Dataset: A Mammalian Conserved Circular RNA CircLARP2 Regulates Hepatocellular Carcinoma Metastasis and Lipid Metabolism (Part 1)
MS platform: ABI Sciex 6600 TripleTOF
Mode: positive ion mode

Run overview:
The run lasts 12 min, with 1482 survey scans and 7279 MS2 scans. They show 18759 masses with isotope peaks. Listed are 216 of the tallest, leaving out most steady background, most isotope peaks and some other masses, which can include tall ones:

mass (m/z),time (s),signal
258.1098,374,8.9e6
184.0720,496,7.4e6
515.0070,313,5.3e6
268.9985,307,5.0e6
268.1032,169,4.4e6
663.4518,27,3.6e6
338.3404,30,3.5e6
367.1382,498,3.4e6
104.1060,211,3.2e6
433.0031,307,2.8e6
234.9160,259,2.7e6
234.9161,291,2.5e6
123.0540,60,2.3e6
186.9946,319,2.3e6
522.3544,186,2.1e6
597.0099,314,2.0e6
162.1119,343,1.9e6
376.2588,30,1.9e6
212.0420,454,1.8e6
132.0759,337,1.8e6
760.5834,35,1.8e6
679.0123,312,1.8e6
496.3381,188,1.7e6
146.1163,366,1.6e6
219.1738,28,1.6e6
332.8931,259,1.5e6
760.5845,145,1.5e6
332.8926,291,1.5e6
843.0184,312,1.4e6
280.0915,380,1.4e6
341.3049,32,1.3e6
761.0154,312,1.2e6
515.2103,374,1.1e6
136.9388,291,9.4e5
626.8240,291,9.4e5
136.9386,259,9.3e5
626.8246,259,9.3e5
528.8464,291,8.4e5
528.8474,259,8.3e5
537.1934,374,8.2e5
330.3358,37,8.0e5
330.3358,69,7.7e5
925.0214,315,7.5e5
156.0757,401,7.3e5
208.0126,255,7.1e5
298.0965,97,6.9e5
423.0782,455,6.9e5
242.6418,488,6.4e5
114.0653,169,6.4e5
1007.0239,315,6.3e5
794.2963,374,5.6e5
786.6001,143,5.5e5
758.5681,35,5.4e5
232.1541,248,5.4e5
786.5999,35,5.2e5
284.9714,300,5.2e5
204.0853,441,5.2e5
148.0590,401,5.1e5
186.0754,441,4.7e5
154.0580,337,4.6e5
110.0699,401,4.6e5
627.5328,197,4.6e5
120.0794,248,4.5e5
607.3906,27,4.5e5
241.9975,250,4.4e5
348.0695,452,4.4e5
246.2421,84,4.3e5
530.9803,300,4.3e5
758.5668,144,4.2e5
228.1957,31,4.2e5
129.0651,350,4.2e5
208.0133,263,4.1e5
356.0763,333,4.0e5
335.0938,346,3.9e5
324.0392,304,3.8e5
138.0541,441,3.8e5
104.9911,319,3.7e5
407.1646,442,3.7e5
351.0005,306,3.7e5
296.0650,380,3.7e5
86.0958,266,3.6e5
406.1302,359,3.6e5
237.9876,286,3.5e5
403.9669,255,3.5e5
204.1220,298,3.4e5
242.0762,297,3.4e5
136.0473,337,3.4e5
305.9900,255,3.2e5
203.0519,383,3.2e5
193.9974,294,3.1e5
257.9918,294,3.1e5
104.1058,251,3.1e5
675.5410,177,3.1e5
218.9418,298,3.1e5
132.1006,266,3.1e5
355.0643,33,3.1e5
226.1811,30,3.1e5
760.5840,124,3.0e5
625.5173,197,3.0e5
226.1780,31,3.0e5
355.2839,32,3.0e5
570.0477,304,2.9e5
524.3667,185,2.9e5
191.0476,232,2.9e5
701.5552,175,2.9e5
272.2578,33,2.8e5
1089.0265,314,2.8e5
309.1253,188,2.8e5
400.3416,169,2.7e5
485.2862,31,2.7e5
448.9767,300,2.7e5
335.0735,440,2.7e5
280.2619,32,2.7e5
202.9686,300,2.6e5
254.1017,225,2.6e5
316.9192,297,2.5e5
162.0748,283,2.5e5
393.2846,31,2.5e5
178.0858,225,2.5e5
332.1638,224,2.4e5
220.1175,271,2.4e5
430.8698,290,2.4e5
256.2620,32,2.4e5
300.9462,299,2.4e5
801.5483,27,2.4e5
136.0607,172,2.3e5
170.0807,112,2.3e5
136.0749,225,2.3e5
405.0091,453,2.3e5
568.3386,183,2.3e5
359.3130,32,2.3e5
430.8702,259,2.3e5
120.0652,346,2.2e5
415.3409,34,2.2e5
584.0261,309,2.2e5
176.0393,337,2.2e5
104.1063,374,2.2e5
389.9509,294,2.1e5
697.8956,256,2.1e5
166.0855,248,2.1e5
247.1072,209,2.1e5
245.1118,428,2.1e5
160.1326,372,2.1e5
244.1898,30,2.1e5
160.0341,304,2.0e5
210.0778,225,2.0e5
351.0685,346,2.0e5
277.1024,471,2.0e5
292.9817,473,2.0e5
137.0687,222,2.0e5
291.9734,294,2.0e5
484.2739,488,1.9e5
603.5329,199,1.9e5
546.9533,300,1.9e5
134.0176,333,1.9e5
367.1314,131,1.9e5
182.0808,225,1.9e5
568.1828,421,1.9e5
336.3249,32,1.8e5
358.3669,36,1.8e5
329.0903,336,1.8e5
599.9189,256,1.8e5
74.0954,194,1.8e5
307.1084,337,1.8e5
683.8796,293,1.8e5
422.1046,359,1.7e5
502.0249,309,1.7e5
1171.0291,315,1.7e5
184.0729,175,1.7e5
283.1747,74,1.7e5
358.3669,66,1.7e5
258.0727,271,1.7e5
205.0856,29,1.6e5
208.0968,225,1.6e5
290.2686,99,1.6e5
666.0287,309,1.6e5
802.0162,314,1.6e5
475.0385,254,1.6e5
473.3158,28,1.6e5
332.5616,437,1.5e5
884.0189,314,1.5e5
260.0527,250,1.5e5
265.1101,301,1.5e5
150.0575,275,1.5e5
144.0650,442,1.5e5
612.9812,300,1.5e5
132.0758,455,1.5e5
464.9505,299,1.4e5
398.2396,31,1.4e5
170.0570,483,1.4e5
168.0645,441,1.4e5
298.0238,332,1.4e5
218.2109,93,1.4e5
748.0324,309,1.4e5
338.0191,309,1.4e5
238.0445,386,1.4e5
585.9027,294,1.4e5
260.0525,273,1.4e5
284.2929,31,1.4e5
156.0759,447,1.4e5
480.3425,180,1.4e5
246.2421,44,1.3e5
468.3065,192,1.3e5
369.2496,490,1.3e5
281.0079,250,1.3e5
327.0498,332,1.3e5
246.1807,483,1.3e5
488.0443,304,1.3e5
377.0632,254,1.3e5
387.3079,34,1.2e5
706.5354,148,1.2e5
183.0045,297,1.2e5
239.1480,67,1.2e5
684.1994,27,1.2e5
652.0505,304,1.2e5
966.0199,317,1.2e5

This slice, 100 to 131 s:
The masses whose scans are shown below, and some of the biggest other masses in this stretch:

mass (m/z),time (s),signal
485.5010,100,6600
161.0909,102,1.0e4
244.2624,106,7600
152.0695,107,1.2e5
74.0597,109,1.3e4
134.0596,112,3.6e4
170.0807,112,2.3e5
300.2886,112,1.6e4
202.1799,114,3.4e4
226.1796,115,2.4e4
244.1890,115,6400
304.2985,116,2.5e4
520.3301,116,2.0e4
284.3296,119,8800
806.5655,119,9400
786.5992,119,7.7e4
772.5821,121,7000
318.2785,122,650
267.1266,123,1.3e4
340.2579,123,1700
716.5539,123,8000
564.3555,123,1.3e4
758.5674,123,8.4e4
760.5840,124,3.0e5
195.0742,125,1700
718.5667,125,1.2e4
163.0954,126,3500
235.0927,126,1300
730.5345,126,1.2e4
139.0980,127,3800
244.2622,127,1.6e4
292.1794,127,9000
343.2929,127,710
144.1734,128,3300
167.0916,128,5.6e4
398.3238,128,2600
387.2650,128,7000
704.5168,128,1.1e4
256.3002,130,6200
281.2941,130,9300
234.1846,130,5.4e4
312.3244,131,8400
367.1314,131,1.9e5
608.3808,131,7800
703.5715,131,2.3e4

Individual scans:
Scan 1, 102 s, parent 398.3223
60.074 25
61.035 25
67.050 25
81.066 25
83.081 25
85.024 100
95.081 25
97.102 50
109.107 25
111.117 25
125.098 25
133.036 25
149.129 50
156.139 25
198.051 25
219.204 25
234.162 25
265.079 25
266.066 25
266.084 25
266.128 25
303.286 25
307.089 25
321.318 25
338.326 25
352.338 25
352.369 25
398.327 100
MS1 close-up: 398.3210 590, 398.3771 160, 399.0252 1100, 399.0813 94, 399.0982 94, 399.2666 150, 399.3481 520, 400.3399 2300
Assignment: Tentative composition C23H44NO4+. A better scan would help confirm this. Some main peaks are unassigned, so the spectrum may be mixed.

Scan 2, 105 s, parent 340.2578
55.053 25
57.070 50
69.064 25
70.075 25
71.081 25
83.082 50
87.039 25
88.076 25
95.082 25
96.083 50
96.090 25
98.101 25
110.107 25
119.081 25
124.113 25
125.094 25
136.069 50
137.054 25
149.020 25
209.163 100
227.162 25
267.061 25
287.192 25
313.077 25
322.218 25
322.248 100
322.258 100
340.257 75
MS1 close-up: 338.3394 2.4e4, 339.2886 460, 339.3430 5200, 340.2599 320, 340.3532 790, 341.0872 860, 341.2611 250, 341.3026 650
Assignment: Losses from the precursor: H2O to 322.248. Low-mass fragments fit 124.113 C8H14N+, 88.076 C4H10NO+, 57.070 C4H9+, 55.053 C4H7+. The spectrum may be mixed.

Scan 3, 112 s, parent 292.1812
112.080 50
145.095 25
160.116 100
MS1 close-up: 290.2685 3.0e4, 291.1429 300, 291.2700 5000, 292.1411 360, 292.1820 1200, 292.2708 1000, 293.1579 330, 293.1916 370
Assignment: Ion formula C19H22N3+; adduct and structure open. A better scan would help confirm this. Some main peaks are unassigned, so the spectrum may be mixed. The spectrum may be mixed.

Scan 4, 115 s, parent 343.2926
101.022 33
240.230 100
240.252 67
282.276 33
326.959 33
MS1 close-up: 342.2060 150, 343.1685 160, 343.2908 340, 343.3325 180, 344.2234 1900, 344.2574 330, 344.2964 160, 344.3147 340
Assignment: Tentative composition C19H39N2O3+. A better scan would help confirm this. The spectrum may be mixed.
Assigned peaks:
  m/z 282.276 C18H36NO+ (loss of CH3NO2)
  m/z 240.230 C15H30NO+ (loss of C4H9NO2)
  m/z 101.022 C4H5O3+

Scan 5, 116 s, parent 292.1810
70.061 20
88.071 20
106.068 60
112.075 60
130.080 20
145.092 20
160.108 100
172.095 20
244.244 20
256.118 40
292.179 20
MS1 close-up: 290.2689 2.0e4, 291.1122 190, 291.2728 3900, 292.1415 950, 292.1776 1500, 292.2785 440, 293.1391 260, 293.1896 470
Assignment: Ion formula C19H22N3+; adduct and structure open. A better scan would help confirm this. Some main peaks are unassigned, so the spectrum may be mixed.

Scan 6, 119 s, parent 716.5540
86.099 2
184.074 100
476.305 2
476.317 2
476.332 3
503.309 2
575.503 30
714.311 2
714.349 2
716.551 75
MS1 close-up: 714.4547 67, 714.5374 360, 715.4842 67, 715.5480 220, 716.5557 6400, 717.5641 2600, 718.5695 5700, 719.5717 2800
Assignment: Lipid: PC O-32:2 (C40H78NO7P, [M+H]+).
Assigned peaks:
  m/z 716.551 C40H79NO7P+ (precursor)
  m/z 575.503 C37H67O4+

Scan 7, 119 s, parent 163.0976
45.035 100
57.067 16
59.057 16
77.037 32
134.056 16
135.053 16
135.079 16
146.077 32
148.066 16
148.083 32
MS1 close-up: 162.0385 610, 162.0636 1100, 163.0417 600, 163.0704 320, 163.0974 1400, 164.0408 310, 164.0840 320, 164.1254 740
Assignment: Tentative composition C8H11N4+. A better scan would help confirm this. Some main peaks are unassigned, so the spectrum may be mixed. The spectrum may be mixed.

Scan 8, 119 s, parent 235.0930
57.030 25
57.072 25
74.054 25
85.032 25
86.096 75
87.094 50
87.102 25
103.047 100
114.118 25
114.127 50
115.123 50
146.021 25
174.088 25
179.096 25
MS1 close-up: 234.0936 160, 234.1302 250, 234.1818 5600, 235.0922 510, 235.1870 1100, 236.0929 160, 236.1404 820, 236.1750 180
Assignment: Low-mass fragments fit 86.096 C5H12N+. The spectrum may be mixed.

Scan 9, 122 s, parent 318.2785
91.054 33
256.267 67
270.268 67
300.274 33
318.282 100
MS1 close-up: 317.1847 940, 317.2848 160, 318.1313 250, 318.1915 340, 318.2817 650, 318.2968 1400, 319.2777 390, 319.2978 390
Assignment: Tentative composition C21H36NO+.

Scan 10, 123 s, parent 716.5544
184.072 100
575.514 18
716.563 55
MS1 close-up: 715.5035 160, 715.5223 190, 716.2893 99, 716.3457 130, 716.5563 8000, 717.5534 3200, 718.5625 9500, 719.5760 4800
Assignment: Lipid: PC O-32:2 (C40H78NO7P, [M+H]+).
Assigned peaks:
  m/z 716.563 C40H79NO7P+ (precursor)
  m/z 575.514 C34H72O4P+ (loss of C6H7NO3)
  m/z 184.072 C5H15NO4P+

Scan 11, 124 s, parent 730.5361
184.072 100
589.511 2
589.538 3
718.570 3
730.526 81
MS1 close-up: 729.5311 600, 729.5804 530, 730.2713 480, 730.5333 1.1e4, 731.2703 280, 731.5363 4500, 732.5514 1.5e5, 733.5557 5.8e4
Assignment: PC 32:2, C40H76NO8P, [M+H]+; phosphatidylcholine by its class-specific fragments.
Assigned peaks:
  m/z 184.072 C5H15NO4P+

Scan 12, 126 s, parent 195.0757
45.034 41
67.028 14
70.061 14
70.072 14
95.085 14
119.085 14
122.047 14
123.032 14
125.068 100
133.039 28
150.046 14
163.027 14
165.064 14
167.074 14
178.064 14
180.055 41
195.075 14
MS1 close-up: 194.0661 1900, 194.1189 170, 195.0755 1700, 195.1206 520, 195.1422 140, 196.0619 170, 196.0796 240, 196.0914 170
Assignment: Low-mass fragments fit 95.085 C7H11+, 67.028 C3H3N2+, 45.034 C2H5O+.

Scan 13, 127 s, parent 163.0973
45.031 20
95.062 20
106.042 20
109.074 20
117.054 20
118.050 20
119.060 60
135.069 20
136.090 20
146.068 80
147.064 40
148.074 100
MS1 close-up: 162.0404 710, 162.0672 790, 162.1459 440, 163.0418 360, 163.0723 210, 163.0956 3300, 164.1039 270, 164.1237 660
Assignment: Low-mass fragments fit 118.050 C4H8NO3+, 117.054 C5H9O3+.

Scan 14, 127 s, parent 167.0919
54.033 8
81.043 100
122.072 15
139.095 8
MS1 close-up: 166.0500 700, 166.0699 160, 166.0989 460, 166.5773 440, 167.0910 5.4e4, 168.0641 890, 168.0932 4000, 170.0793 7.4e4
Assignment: Tentative composition C7H11N4O+. A better scan would help confirm this. Some main peaks are unassigned, so the spectrum may be mixed.

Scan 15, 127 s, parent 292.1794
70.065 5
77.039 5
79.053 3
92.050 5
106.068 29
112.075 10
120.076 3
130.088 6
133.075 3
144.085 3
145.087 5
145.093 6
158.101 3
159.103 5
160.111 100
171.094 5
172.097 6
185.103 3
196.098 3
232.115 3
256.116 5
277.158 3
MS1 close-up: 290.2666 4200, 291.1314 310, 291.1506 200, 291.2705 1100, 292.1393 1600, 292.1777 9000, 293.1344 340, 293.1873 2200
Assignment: [M]+ of C19H22N3; best candidate, uncertain: CN(N=CC1=[N+](C)c2ccccc2C1(C)C)c1ccccc1. A better scan would help confirm this.
Assigned peaks:
  m/z 160.111 C11H14N+ (loss of C8H8N2)
  m/z 92.050 C6H6N+
  m/z 77.039 C6H5+
  m/z 70.065 C4H8N+
Chance of each structure for C19H22N3 [M]+:
  0.59 CN(N=CC1=[N+](C)c2ccccc2C1(C)C)c1ccccc1
  0.41 something else

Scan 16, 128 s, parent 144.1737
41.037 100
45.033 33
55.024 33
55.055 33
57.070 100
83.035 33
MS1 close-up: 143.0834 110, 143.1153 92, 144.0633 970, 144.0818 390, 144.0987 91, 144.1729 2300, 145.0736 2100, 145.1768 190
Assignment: Tentative composition C9H22N+.
Assigned peaks:
  m/z 57.070 C4H9+ (loss of C5H13N)
  m/z 55.055 C4H7+
  m/z 41.037 C3H5+

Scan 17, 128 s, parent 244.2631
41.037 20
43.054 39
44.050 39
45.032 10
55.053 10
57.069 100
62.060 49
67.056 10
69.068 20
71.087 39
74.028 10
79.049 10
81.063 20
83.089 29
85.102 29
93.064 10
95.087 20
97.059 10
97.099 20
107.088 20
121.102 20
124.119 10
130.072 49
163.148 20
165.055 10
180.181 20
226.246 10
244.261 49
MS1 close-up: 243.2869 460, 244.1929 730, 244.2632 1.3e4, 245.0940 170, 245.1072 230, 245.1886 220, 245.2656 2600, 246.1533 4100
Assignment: Tentative composition C15H34NO+.
Assigned peaks:
  m/z 244.261 C15H34NO+ (precursor)
  m/z 95.087 C7H11+
  m/z 85.102 C6H13+ (loss of C9H21NO)
  m/z 69.068 C5H9+
  m/z 62.060 C2H8NO+ (loss of C13H26)
  m/z 57.069 C4H9+ (loss of C11H25NO)
  m/z 55.053 C4H7+
  m/z 45.032 C2H5O+ (loss of C13H29N)
  m/z 44.050 C2H6N+
  m/z 43.054 C3H7+
  m/z 41.037 C3H5+

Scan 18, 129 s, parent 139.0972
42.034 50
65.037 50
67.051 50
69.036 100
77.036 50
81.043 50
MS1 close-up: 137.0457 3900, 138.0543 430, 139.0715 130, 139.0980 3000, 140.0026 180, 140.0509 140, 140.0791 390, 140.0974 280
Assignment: Tentative composition C6H11N4+. Some main peaks are unassigned, so the spectrum may be mixed.

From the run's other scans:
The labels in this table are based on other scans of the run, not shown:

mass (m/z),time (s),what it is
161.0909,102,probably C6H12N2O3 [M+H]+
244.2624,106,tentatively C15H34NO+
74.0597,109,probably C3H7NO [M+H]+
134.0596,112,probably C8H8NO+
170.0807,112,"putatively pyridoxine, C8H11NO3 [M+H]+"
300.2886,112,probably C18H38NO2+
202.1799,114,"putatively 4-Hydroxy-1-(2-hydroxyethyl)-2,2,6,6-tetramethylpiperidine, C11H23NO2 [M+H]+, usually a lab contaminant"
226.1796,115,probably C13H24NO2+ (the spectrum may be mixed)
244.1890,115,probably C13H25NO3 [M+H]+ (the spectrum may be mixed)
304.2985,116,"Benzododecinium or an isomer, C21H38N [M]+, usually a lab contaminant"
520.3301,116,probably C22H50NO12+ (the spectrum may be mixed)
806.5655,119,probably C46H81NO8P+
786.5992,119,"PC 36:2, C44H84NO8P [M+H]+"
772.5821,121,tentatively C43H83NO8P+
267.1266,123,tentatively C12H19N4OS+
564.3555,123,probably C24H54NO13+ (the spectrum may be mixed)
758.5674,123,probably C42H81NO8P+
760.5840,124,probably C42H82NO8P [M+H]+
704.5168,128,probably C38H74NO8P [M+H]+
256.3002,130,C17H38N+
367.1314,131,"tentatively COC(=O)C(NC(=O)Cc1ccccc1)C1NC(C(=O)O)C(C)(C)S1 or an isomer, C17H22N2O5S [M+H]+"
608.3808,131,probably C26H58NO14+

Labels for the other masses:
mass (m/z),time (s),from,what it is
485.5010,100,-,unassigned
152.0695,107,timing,probably [M+H-H2O]+ of the molecule that gives 170.0807 (putatively pyridoxine)
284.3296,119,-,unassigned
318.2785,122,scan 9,tentatively C21H36NO+
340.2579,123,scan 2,unassigned
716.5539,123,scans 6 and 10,"PC O-32:2, C40H78NO7P [M+H]+"
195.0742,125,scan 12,unassigned
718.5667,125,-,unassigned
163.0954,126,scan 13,unassigned
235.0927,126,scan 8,unassigned
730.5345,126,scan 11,"PC 32:2, C40H76NO8P [M+H]+"
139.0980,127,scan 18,tentatively C6H11N4+ (the spectrum may be mixed)
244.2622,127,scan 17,tentatively C15H34NO+
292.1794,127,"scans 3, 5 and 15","tentatively CN(N=CC1=[N+](C)c2ccccc2C1(C)C)c1ccccc1, C19H22N3 [M]+"
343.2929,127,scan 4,tentatively C19H39N2O3+ (the spectrum may be mixed)
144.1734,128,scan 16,tentatively C9H22N+
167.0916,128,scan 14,tentatively C7H11N4O+ (the spectrum may be mixed)
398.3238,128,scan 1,tentatively C23H44NO4+ (the spectrum may be mixed)
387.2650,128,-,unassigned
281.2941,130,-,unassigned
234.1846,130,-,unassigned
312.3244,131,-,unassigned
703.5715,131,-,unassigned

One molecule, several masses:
- At 112 s, 2 masses probably come from one molecule, putatively pyridoxine (C8H11NO3): 170.0807 [M+H]+ and 152.0695 [M+H-H2O]+.